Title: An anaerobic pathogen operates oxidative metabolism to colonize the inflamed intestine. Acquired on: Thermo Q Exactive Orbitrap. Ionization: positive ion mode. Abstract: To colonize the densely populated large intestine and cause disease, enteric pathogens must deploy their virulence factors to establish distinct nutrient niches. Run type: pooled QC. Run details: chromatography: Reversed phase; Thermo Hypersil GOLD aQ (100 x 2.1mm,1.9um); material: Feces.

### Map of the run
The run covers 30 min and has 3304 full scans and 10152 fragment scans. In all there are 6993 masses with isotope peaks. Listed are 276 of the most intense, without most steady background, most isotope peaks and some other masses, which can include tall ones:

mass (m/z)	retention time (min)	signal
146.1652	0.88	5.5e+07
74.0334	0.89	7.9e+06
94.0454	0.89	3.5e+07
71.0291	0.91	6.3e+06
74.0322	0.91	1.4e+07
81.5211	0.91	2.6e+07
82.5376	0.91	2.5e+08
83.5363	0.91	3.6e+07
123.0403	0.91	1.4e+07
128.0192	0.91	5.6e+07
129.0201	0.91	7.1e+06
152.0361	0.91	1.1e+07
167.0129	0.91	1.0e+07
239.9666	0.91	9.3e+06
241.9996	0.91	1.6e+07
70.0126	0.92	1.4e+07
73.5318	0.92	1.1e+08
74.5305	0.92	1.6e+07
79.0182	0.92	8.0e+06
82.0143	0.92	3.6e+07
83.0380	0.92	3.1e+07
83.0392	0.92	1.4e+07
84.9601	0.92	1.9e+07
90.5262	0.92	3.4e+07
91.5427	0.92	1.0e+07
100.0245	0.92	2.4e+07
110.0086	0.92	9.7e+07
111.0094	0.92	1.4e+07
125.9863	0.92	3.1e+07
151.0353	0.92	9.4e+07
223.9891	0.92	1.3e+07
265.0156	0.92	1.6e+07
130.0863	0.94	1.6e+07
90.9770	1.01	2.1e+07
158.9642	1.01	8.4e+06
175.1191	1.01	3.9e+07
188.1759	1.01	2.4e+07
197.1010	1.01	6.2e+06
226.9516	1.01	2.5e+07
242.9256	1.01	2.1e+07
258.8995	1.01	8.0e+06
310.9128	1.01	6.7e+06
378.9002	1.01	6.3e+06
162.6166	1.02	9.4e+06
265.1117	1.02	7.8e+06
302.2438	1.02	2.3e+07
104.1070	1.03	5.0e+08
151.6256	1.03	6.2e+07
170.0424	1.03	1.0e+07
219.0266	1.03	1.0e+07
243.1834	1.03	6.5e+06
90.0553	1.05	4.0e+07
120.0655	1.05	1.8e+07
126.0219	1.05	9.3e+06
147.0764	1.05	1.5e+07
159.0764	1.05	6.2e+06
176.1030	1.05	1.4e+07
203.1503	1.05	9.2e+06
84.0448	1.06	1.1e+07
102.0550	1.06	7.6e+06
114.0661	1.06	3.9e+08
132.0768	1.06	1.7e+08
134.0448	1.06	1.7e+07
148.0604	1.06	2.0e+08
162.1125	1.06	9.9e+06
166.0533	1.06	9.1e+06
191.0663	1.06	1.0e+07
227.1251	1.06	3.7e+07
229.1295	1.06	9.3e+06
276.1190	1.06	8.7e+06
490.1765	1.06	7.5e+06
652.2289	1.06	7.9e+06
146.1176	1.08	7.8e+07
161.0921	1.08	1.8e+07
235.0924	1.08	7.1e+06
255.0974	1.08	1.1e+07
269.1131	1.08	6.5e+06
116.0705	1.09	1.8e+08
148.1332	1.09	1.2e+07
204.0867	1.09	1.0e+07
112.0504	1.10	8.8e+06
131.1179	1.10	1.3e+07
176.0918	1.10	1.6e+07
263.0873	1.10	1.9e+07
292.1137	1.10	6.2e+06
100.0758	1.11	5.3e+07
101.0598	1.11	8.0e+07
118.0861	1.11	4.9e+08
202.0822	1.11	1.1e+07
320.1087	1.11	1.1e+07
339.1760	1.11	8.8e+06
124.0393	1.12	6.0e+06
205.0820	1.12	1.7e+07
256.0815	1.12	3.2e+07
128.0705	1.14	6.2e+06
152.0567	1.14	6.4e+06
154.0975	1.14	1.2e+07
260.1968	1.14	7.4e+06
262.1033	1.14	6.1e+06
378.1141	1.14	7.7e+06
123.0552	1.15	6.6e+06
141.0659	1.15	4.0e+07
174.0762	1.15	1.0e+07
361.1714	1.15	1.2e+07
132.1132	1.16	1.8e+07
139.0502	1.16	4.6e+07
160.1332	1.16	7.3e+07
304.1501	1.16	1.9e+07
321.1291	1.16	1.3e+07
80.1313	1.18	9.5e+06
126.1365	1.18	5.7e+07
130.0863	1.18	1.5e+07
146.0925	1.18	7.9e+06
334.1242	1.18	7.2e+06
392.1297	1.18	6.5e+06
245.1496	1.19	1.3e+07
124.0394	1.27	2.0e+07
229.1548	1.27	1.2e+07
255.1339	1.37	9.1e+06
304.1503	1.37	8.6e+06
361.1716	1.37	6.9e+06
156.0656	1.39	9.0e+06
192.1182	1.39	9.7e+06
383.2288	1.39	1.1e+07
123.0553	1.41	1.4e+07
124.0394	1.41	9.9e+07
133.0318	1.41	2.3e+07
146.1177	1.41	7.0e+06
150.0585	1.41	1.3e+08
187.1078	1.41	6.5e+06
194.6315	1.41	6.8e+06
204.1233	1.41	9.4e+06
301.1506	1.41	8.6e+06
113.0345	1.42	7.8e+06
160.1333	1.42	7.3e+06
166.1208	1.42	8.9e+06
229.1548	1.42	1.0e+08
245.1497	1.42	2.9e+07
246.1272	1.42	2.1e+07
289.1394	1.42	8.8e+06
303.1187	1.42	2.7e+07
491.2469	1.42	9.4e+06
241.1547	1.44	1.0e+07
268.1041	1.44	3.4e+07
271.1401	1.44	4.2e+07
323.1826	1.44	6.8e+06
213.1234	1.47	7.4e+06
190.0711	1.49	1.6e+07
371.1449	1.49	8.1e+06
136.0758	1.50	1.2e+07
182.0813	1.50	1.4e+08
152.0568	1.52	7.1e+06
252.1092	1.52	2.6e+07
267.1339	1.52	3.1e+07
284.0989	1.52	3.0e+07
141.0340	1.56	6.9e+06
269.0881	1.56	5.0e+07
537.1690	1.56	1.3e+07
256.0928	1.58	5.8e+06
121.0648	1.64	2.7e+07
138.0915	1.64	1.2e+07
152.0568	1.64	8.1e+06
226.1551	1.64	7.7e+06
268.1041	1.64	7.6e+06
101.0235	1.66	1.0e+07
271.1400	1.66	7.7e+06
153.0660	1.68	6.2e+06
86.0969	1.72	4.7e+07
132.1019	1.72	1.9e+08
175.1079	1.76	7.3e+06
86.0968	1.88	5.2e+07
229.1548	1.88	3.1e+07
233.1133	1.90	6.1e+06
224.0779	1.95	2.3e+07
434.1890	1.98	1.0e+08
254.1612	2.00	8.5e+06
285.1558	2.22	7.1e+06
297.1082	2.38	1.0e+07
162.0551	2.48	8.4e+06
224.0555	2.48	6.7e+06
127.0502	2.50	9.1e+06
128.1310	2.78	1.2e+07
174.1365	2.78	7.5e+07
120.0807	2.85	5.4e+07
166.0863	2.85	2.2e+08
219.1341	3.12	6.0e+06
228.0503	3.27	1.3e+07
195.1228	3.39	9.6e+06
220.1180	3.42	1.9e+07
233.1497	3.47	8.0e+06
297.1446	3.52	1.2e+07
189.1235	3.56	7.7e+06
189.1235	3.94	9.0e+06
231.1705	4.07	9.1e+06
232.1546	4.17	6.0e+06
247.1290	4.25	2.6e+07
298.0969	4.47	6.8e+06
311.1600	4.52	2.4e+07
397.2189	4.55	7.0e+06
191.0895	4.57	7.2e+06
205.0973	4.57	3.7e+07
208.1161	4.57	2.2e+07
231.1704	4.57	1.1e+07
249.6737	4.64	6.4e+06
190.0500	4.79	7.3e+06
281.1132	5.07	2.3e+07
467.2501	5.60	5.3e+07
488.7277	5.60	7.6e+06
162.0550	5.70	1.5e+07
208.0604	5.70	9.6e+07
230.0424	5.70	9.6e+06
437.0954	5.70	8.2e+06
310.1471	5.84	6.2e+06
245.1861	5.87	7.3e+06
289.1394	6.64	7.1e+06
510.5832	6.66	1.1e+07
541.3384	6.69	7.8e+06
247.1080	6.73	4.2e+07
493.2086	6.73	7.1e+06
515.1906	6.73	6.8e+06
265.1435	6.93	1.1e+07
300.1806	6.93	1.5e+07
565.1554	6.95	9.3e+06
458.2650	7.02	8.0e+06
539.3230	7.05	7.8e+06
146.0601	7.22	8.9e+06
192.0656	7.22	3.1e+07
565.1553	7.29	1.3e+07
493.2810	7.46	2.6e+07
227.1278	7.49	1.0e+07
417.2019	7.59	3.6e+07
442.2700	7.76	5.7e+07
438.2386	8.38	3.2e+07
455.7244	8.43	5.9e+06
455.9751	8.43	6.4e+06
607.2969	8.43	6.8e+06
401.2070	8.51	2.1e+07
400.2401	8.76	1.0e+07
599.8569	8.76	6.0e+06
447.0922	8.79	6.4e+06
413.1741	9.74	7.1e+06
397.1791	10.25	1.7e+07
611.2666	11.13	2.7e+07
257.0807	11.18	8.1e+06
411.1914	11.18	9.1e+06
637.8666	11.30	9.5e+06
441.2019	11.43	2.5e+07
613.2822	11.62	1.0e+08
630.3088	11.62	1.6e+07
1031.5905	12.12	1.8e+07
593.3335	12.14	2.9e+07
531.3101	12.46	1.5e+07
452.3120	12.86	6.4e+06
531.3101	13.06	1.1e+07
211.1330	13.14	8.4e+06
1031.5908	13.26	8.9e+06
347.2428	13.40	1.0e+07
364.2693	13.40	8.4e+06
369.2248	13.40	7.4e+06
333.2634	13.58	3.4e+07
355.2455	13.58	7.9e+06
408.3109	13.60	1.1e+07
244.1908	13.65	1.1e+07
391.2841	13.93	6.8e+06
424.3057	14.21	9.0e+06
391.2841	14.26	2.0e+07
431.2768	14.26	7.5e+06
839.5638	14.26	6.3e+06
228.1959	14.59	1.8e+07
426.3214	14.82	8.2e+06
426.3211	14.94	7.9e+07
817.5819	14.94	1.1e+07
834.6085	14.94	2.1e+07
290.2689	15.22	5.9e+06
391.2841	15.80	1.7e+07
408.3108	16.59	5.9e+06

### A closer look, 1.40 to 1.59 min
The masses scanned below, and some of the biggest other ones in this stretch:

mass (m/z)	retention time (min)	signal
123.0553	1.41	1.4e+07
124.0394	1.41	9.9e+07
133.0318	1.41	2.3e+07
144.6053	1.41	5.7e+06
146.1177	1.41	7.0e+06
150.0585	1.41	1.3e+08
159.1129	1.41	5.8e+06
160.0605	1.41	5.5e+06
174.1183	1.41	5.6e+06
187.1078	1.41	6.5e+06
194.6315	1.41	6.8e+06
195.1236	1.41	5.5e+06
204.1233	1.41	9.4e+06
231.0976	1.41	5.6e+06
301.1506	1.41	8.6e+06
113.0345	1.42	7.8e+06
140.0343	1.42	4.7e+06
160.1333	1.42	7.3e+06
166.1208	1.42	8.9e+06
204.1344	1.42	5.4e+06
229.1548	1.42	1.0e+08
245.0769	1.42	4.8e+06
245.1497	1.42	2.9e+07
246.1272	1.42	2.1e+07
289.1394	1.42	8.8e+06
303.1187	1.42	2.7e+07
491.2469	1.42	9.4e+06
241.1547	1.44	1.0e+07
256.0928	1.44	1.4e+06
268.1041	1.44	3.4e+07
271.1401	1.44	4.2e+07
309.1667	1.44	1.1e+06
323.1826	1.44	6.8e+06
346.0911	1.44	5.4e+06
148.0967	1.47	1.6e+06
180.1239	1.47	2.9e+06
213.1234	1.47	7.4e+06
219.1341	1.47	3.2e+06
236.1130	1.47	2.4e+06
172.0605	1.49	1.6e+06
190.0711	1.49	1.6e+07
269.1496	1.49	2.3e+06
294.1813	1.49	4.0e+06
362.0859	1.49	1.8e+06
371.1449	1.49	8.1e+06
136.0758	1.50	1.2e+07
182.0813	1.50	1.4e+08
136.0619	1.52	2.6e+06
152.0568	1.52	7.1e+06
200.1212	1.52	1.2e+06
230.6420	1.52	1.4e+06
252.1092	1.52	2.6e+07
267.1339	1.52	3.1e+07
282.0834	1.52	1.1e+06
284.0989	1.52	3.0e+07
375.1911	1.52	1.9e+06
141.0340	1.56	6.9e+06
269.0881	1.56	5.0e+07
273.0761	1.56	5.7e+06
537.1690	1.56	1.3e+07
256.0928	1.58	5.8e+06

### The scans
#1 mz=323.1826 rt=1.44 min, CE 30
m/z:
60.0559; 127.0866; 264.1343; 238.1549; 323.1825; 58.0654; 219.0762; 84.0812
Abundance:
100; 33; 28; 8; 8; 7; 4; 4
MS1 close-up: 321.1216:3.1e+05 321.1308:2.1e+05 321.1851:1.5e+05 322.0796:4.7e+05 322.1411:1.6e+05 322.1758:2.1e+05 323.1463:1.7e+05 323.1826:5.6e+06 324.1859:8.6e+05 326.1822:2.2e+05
Tentative composition C14H23N6O3+. (p = 0.58).
Peak assignments: 323.1825 C14H23N6O3+ precursor; 264.1343 C13H18N3O3+ loss of CH5N3; 238.1549 C12H20N3O2+ loss of C2H3N3O; 219.0762 C11H11N2O3+; 127.0866 C6H11N2O+; 58.0654 C3H8N+

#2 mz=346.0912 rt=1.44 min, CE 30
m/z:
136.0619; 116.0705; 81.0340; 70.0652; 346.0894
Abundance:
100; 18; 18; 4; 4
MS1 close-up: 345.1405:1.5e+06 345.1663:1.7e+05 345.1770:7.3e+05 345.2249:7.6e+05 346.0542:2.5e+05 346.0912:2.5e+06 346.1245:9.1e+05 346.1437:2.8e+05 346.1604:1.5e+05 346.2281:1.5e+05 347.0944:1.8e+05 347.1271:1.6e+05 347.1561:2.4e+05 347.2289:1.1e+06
Ion C11H17N5O6P+, likely [M+H]+ of C11H16N5O6P; structure open. (p = 0.92). Likely class: Purine nucleotides. This scan alone may not settle the call.
Structure candidates for C11H16N5O6P [M+H]+, most likely first: 12% COP(=O)(O)OCC1OC(n2cnc3c(N)ncnc32)CC1O; 12% COC1CC(n2cnc3c(N)ncnc32)OC1COP(=O)(O)O; 76% none of these
Peak assignments: 346.0894 C11H17N5O6P+ precursor; 136.0619 C5H6N5+; 116.0705 C5H10NO2+; 81.0340 C5H5O+

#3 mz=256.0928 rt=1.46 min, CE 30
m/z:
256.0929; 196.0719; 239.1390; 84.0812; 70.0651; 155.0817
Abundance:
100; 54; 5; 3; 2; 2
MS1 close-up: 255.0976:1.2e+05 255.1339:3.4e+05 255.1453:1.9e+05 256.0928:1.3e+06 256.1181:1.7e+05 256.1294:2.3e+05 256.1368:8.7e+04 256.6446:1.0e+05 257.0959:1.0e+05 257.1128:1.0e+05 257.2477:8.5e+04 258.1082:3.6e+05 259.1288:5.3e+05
The ion is C10H14N3O5+. (p = 0.94).
Peak assignments: 256.0929 C10H14N3O5+ precursor; 196.0719 C8H10N3O3+ loss of C2H4O2; 84.0812 C5H10N+

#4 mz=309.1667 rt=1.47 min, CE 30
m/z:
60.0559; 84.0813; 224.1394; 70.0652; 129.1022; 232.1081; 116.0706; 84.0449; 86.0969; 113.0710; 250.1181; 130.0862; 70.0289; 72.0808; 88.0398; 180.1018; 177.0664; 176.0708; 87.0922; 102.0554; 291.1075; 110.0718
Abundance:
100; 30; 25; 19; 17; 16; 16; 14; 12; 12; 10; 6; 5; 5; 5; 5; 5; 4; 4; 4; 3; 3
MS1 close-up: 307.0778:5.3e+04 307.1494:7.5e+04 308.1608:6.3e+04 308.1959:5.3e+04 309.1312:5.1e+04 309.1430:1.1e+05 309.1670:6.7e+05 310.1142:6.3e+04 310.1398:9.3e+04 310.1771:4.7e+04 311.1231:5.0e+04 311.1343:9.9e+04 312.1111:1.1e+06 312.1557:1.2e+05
Tentative formulas, best first: C13H21N6O3+ 0.53. The first would be C13H20N6O3 as [M+H]+. If C13H21N6O3+: assigned product ions: 250.1181 C12H16N3O3+, 232.1081 C12H14N3O2+, 224.1394 C11H18N3O2+, 180.1018 C10H14NO2+, 177.0664 C9H9N2O2+, 176.0708 C10H10NO2+, 130.0862 C6H12NO2+, 129.1022 C6H13N2O+, 116.0706 C5H10NO2+, 113.0710 C5H9N2O+, 88.0398 C3H6NO2+, 87.0922 C4H11N2+, 86.0969 C5H12N+, 84.0813 C5H10N+, 84.0449 C4H6NO+, 72.0808 C4H10N+, 70.0652 C4H8N+, 70.0289 C3H4NO+.

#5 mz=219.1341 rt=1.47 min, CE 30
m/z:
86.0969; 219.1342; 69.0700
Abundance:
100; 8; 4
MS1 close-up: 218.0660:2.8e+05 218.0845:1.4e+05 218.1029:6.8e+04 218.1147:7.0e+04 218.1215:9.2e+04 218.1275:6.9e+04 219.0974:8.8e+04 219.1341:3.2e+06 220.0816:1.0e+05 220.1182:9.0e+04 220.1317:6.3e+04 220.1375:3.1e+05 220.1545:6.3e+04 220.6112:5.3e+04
Ion C9H19N2O4+, likely [M+H]+ of C9H18N2O4; structure open. (p = 0.99). Likely class: Carboxylic acids and derivatives.
Structure candidates for C9H18N2O4 [M+H]+, most likely first: 19% isoleucylserine, CCC(C)C(N)C(=O)NC(CO)C(=O)O; 81% none of these
Peak assignments: 219.1342 C9H19N2O4+ precursor; 86.0969 C5H12N+

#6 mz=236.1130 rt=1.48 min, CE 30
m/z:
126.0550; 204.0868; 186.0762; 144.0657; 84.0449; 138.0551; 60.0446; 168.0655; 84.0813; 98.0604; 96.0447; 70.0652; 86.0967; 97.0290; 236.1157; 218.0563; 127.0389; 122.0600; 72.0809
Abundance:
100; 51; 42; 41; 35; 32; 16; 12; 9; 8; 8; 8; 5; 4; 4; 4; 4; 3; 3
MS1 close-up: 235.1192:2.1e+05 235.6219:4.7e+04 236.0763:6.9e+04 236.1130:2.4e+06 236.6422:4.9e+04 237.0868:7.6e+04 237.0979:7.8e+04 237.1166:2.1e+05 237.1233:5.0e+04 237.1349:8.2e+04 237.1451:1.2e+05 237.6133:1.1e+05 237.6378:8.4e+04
[M+H]+ of C9H17NO6; probably Methyl 2-acetamido-2-deoxy-glucopyranoside, COC1OC(CO)C(O)C(O)C1NC(C)=O or a near isomer. (p = 0.83). Likely class: Organooxygen compounds.
Structure candidates for C9H17NO6 [M+H]+, most likely first: 29% Methyl 2-acetamido-2-deoxy-glucopyranoside, COC1OC(CO)C(O)C(O)C1NC(C)=O; 4% COC1OC(CO)C(O)C(NC(C)=O)C1O; 3% COC1OC(C(O)CO)C(O)C1NC(C)=O; 64% none of these
Peak assignments: 236.1157 C9H18NO6+ precursor; 204.0868 C8H14NO5+ loss of CH4O; 186.0762 C8H12NO4+; 168.0655 C8H10NO3+; 144.0657 C6H10NO3+ loss of C3H8O3; 138.0551 C7H8NO2+; 126.0550 C6H8NO2+; 98.0604 C5H8NO+; 96.0447 C5H6NO+; 86.0967 C5H12N+; 84.0813 C5H10N+; 84.0449 C4H6NO+; 70.0652 C4H8N+; 60.0446 C2H6NO+

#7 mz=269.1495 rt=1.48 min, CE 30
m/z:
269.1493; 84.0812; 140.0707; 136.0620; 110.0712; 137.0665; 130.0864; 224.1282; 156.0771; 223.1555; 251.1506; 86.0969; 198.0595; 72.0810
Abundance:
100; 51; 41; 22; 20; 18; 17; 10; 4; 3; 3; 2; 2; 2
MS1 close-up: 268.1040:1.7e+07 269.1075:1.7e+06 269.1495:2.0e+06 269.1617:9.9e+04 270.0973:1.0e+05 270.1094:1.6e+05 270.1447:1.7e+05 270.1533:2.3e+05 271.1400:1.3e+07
Tentative composition C13H21N2O4+. (p = 0.78) Likely class: Carboxylic acids and derivatives. This scan alone may not settle the call. The spectrum may be mixed.
Peak assignments: 269.1493 C13H21N2O4+ precursor; 224.1282 C12H18NO3+ loss of CH3NO; 140.0707 C7H10NO2+; 130.0864 C6H12NO2+; 86.0969 C5H12N+; 84.0812 C5H10N+

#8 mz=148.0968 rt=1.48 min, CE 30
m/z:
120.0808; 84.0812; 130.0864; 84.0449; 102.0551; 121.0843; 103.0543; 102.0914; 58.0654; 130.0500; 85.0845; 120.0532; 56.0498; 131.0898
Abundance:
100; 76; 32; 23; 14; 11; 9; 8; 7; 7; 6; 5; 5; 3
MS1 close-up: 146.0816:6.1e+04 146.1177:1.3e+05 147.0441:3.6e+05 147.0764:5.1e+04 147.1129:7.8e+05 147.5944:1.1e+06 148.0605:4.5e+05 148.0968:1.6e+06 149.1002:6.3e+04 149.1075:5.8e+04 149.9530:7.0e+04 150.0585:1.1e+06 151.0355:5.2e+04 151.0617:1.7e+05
The ion is C6H14NO3+. (p = 0.94). Likely class: Carboxylic acids and derivatives.
Peak assignments: 130.0864 C6H12NO2+ loss of H2O; 102.0914 C5H12NO+ loss of CH2O2; 102.0551 C4H8NO2+ loss of C2H6O; 84.0812 C5H10N+ loss of CH2O2 + H2O; 84.0449 C4H6NO+; 58.0654 C3H8N+ loss of C3H6O3; 56.0498 C3H6N+ loss of C3H8O3

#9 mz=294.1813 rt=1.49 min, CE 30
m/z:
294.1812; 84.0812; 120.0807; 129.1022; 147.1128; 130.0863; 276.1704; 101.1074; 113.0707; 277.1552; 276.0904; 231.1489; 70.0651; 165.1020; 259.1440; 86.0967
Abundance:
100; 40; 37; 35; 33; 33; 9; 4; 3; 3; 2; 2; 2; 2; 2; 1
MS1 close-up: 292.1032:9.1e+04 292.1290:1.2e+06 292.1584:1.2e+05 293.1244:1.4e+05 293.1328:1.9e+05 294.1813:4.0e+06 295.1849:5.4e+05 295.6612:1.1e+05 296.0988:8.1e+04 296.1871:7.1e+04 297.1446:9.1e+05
[M+H]+ of C15H23N3O3; probably phenylalanyllysine, NCCCCC(NC(=O)C(N)Cc1ccccc1)C(=O)O or a near isomer. (p = 0.73). Likely class: Carboxylic acids and derivatives.
Peak assignments: 294.1812 C15H24N3O3+ precursor; 277.1552 C15H21N2O3+ loss of NH3; 276.1704 C15H22N3O2+ loss of H2O; 231.1489 C14H19N2O+ loss of CH5NO2; 165.1020 C9H13N2O+; 147.1128 C6H15N2O2+; 130.0863 C6H12NO2+; 129.1022 C6H13N2O+; 120.0807 C8H10N+; 113.0707 C5H9N2O+; 101.1074 C5H13N2+; 84.0812 C5H10N+; 70.0651 C4H8N+

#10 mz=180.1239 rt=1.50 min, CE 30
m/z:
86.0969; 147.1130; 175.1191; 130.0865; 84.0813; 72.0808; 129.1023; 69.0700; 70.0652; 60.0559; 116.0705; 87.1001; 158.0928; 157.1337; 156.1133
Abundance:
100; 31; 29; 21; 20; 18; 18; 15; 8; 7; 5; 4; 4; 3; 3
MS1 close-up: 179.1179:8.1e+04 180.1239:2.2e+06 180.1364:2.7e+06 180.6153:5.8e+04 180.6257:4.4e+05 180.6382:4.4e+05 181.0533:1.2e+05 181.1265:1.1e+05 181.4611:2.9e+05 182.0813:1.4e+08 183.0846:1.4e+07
Reads as multiply charged ion. This ion alone may not settle the call. (p = 0.90) The spectrum may be mixed.

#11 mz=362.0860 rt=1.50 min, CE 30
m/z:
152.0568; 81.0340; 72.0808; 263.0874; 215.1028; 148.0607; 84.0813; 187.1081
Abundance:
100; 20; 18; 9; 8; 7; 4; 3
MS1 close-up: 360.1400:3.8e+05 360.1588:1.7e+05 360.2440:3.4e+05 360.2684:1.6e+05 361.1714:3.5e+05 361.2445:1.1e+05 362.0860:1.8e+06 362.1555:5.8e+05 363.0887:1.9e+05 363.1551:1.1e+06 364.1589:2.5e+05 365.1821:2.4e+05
Ion C11H17N5O7P+, likely [M+H]+ of C11H16N5O7P; structure open. (p = 0.94).
Structure candidates for C11H16N5O7P [M+H]+, most likely first: 17% COP(=O)(O)OCC1OC(n2cnc3c(=O)[nH]c(N)nc32)CC1O; 6% COC1CC(n2cnc3c(=O)[nH]c(N)nc32)OC1COP(=O)(O)O; 77% none of these
Peak assignments: 215.1028 C9H15N2O4+; 152.0568 C5H6N5O+; 148.0607 C5H10NO4+; 84.0813 C5H10N+; 81.0340 C5H5O+; 72.0808 C4H10N+

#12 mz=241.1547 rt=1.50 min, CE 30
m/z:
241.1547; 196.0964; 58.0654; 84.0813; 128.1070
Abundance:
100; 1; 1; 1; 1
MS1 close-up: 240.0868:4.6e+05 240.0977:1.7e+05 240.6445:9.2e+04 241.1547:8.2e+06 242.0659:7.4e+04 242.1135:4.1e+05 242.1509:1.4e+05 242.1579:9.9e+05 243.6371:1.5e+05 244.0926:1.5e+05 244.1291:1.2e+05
The ion is C12H21N2O3+. (p = 1.00). Likely class: Carboxylic acids and derivatives.
Peak assignments: 241.1547 C12H21N2O3+ precursor; 196.0964 C10H14NO3+ loss of C2H7N; 128.1070 C7H14NO+; 84.0813 C5H10N+; 58.0654 C3H8N+

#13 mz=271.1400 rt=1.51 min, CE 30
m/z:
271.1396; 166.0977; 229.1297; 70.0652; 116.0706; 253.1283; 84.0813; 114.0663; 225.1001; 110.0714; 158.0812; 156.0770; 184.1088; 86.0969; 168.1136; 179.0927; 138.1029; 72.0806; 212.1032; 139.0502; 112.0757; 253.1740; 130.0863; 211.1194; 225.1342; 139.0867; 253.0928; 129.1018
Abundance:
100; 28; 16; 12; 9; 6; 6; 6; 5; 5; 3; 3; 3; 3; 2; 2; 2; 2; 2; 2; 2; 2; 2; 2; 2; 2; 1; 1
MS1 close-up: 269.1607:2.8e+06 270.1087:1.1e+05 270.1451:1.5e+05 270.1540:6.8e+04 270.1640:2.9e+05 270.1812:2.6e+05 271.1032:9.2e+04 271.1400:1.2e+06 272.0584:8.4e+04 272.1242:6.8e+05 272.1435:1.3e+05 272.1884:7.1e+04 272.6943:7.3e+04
The ion is C11H19N4O4+. (p = 1.00). Likely class: Carboxylic acids and derivatives.
Peak assignments: 271.1396 C11H19N4O4+ precursor; 229.1297 C9H17N4O3+ loss of C2H2O; 225.1342 C10H17N4O2+ loss of CH2O2; 212.1032 C9H14N3O3+ loss of C2H5NO; 211.1194 C9H15N4O2+ loss of C2H4O2; 184.1088 C8H14N3O2+ loss of C3H5NO2; 179.0927 C8H11N4O+ loss of C3H8O3; 168.1136 C8H14N3O+; 166.0977 C8H12N3O+; 158.0812 C7H12NO3+; 156.0770 C6H10N3O2+; 139.0867 C7H11N2O+; 139.0502 C6H7N2O2+; 138.1029 C7H12N3+; 130.0863 C6H12NO2+; 129.1018 C6H13N2O+; 116.0706 C5H10NO2+; 114.0663 C4H8N3O+; 112.0757 C6H10NO+; 110.0714 C5H8N3+; 86.0969 C5H12N+; 84.0813 C5H10N+; 72.0806 C4H10N+; 70.0652 C4H8N+

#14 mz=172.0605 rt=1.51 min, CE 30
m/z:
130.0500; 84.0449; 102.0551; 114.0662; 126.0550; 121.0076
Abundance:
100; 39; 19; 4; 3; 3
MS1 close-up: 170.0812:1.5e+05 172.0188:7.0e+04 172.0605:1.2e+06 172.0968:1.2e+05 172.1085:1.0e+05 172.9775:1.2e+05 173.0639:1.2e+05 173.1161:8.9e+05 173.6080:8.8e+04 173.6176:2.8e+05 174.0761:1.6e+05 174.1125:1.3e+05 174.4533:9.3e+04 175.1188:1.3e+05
Tentatively N-acetyl-dl-glutamic acid, CC(=O)NC(CCC(=O)O)C(=O)O (C7H11NO5, [M+H-H2O]+). (p = 0.64). Likely class: Carboxylic acids and derivatives.
Structure candidates for C7H11NO5 [M+H-H2O]+, most likely first: 64% N-acetyl-dl-glutamic acid, CC(=O)NC(CCC(=O)O)C(=O)O; 36% none of these
Peak assignments: 130.0500 C5H8NO3+ loss of C2H2O; 102.0551 C4H8NO2+ loss of C3H2O2; 84.0449 C4H6NO+ loss of C3H4O3

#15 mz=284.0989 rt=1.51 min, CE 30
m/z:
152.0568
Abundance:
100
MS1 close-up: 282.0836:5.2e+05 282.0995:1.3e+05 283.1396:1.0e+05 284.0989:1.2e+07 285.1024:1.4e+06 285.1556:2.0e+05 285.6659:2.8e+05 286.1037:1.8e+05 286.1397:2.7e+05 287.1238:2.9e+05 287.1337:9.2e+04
The ion is C10H14N5O5+. This scan alone may not settle the call. (p = 0.97).
Structure candidates for C10H13N5O5 [M+H]+, most likely first: 32% Guanosine, Nc1nc2c(ncn2C2OC(CO)C(O)C2O)c(=O)[nH]1; 4% Crotonoside, Nc1nc(O)nc2c1ncn2C1OC(CO)C(O)C1O; 64% none of these
Peak assignments: 152.0568 C5H6N5O+

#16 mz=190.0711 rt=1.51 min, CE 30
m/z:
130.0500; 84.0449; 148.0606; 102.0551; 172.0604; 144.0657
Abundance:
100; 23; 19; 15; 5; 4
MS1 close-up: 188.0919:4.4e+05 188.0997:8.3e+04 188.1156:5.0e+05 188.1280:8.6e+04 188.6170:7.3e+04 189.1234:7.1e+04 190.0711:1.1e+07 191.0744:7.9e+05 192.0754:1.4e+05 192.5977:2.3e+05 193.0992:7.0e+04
Comes out with scan 14, and together they fit one molecule, C7H11NO5, as [M+H-H2O]+ there and [M+H]+ here. Level 2: N-acetyl-dl-glutamic acid | C7H11NO5 | [M+H]+ | CC(O)=NC(CCC(=O)O)C(=O)O. Belongs to Carboxylic acids and derivatives.
Peak assignments: 172.0604 C7H10NO4+ loss of H2O; 148.0606 C5H10NO4+ loss of C2H2O; 144.0657 C6H10NO3+ loss of CH2O2; 130.0500 C5H8NO3+ (piece *CC(N=C(C)O)C(=O)O); 102.0551 C4H8NO2+ loss of C3H4O3; 84.0449 C4H6NO+

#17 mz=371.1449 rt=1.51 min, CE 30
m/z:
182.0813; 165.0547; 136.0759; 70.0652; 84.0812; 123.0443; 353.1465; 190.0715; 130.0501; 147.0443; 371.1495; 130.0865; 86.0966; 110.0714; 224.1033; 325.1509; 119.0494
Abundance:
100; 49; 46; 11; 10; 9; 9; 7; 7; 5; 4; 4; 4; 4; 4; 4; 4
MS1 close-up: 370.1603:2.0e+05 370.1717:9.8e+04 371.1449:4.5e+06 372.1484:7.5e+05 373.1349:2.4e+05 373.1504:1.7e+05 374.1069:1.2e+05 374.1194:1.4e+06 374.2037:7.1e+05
Tentative formulas, best first: C16H23N2O8+ 0.57. The first would be C16H22N2O8 as [M+H]+. If C16H23N2O8+: peaks explained: 190.0715 C7H12NO5+, 182.0813 C9H12NO3+, 165.0547 C9H9O3+, 147.0443 C9H7O2+, 136.0759 C8H10NO+, 130.0865 C6H12NO2+, 130.0501 C5H8NO3+, 123.0443 C7H7O2+, 84.0812 C5H10N+, 70.0652 C4H8N+.

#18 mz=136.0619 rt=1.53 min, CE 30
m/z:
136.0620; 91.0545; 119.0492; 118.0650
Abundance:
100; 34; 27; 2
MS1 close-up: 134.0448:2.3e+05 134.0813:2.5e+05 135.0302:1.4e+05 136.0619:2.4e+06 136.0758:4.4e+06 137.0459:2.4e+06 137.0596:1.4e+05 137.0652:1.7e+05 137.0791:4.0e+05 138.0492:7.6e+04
The ion is C5H6N5+. The spectrum may be mixed.

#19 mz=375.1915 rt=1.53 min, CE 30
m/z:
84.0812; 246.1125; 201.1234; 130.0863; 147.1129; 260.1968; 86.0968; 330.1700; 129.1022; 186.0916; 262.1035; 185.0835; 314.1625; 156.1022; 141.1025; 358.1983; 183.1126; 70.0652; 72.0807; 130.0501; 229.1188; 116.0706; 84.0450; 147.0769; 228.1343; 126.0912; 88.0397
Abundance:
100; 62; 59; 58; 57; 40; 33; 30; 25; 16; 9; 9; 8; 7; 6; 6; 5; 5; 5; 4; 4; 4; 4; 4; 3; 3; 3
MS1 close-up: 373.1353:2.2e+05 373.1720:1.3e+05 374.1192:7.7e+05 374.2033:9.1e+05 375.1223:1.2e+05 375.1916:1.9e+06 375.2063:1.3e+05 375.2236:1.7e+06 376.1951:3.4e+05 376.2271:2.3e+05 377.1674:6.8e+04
Neutral losses: CH3NO to 330.1700. Tentative formulas, best first: C20H27N2O5+ 0.72. The first would be C20H26N2O5 as [M+H]+. If C20H27N2O5+: fragments: 330.1700 C19H24NO4+, 246.1125 C14H16NO3+, 201.1234 C9H17N2O3+, 186.0916 C12H12NO+, 183.1126 C9H15N2O2+, 156.1022 C8H14NO2+, 147.1129 C6H15N2O2+, 141.1025 C7H13N2O+, 130.0863 C6H12NO2+, 130.0501 C5H8NO3+, 129.1022 C6H13N2O+, 86.0968 C5H12N+, 84.0812 C5H10N+, 72.0807 C4H10N+, 70.0652 C4H8N+. The spectrum may be mixed.

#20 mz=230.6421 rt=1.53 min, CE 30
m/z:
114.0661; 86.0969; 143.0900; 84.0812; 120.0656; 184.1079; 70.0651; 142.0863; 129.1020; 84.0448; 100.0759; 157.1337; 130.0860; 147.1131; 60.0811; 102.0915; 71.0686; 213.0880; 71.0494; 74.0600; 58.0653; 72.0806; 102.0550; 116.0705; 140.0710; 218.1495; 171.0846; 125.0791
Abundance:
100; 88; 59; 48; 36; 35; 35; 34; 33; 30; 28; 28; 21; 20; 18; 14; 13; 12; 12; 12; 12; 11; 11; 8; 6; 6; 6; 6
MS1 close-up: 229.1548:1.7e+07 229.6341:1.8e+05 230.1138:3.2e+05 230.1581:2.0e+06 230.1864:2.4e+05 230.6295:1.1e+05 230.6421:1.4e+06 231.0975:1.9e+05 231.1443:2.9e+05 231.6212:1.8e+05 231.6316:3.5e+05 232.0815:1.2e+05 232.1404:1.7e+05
Unknown. The spectrum may be mixed.

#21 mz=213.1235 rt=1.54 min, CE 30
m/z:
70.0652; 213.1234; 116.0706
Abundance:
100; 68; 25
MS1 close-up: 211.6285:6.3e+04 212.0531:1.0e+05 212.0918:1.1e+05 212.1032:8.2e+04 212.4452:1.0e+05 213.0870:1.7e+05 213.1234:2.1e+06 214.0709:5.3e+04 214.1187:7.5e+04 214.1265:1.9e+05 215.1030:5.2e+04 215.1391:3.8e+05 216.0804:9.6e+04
[M+H]+ of C10H16N2O3; probably Pro-Pro, O=C(O)C1CCCN1C(=O)C1CCCN1 or a near isomer. (p = 0.74). Likely class: Carboxylic acids and derivatives.
Peak assignments: 213.1234 C10H17N2O3+ precursor; 116.0706 C5H10NO2+ loss of C5H7NO; 70.0652 C4H8N+

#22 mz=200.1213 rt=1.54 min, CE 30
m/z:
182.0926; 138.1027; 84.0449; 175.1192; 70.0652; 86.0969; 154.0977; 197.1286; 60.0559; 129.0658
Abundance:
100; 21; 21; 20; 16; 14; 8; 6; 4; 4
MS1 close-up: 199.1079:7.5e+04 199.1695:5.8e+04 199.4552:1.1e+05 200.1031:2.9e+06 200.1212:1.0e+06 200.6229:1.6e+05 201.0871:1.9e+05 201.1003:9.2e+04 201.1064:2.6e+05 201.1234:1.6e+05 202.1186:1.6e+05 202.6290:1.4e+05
Small ions: 138.1027 C7H12N3+, 86.0969 C5H12N+, 70.0652 C4H8N+. Commonly read as 70.0652 (proline immonium), though other structures fit. The spectrum may be mixed.

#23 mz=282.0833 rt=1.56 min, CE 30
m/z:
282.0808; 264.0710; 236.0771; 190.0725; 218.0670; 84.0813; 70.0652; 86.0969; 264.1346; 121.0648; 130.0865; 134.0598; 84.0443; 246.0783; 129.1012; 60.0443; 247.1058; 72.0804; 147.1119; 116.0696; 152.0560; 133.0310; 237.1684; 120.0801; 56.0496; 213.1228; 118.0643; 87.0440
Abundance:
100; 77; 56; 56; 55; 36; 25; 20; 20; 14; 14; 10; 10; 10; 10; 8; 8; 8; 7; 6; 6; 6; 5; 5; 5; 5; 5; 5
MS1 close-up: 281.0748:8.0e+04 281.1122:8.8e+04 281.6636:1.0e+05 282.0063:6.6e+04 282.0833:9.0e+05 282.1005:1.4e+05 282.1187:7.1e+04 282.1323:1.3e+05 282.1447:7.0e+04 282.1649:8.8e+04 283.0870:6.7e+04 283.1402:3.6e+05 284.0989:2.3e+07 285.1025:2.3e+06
Neutral losses: CH2O2 to 236.0771, CH2O2 + H2O to 218.0670. Small ions: 134.0598 C8H8NO+, 130.0865 C6H12NO2+, 121.0648 C8H9O+, 87.0440 C4H7O2+, 84.0443 C4H6NO+, 72.0804 C4H10N+, 70.0652 C4H8N+, 60.0443 C2H6NO+, 56.0496 C3H6N+. Commonly read as 70.0652 (proline immonium), though other structures fit.

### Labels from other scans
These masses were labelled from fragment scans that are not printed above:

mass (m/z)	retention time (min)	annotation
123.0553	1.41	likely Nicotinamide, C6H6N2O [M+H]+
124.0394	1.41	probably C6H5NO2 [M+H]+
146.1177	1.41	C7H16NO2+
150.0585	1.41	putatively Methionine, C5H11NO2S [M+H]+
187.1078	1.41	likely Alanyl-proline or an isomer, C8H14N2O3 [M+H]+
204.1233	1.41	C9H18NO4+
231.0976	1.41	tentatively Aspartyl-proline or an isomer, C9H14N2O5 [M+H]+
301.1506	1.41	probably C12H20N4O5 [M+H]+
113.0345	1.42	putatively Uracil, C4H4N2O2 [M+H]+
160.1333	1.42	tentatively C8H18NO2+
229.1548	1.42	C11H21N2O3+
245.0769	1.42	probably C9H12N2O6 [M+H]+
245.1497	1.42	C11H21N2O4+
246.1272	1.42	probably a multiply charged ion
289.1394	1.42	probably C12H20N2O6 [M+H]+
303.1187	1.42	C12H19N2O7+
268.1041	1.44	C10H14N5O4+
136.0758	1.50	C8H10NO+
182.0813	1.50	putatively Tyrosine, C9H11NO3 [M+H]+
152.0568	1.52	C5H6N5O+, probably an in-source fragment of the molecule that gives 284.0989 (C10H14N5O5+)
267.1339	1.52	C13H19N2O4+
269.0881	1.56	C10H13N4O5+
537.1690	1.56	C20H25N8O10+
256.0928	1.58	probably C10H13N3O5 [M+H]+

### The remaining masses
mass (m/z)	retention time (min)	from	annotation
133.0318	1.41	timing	probably [M+H-NH3]+ of the molecule that gives 150.0585 (putatively Methionine)
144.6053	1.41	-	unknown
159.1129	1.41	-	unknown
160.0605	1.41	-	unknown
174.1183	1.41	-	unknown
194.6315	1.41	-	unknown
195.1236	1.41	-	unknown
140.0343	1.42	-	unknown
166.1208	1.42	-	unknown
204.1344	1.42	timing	probably [M+NH4]+ of the molecule that gives 187.1078 (likely Alanyl-proline or an isomer)
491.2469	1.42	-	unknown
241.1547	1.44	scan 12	C12H21N2O3+
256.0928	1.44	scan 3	C10H14N3O5+
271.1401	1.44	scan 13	C11H19N4O4+
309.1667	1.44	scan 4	unknown
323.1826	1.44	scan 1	tentatively C14H23N6O3+
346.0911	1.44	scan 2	probably C11H16N5O6P [M+H]+
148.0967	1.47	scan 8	C6H14NO3+
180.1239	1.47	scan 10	probably a multiply charged ion
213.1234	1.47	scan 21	likely Pro-Pro or an isomer, C10H16N2O3 [M+H]+
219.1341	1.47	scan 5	probably C9H18N2O4 [M+H]+
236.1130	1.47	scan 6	likely Methyl 2-acetamido-2-deoxy-glucopyranoside or an isomer, C9H17NO6 [M+H]+
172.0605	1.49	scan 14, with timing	probably [M+H-H2O]+ of the molecule that gives 190.0711 (putatively N-acetyl-dl-glutamic acid)
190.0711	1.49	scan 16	putatively N-acetyl-dl-glutamic acid, C7H11NO5 [M+H]+
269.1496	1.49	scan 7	tentatively C13H21N2O4+ (the spectrum may be mixed)
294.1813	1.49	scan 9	likely phenylalanyllysine or an isomer, C15H23N3O3 [M+H]+
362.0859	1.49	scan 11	probably C11H16N5O7P [M+H]+
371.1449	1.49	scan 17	unknown
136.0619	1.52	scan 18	probably C5H6N5+ (the spectrum may be mixed)
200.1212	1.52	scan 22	unknown
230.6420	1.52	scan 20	unknown
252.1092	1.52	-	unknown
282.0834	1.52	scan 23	unknown
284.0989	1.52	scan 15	probably C10H14N5O5+
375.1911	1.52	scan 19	unknown
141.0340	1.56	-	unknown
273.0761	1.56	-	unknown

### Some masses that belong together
- At 1.41 min, 2 masses probably come from one molecule, putatively Methionine (C5H11NO2S): 150.0585 [M+H]+ and 133.0318 [M+H-NH3]+.
- At 1.41 min, 2 masses probably come from one molecule, likely Alanyl-proline or an isomer (C8H14N2O3): 187.1078 [M+H]+ and 204.1344 [M+NH4]+.
- At 1.49 min, 2 masses probably come from one molecule, putatively N-acetyl-dl-glutamic acid (C7H11NO5): 190.0711 [M+H]+ and 172.0605 [M+H-H2O]+.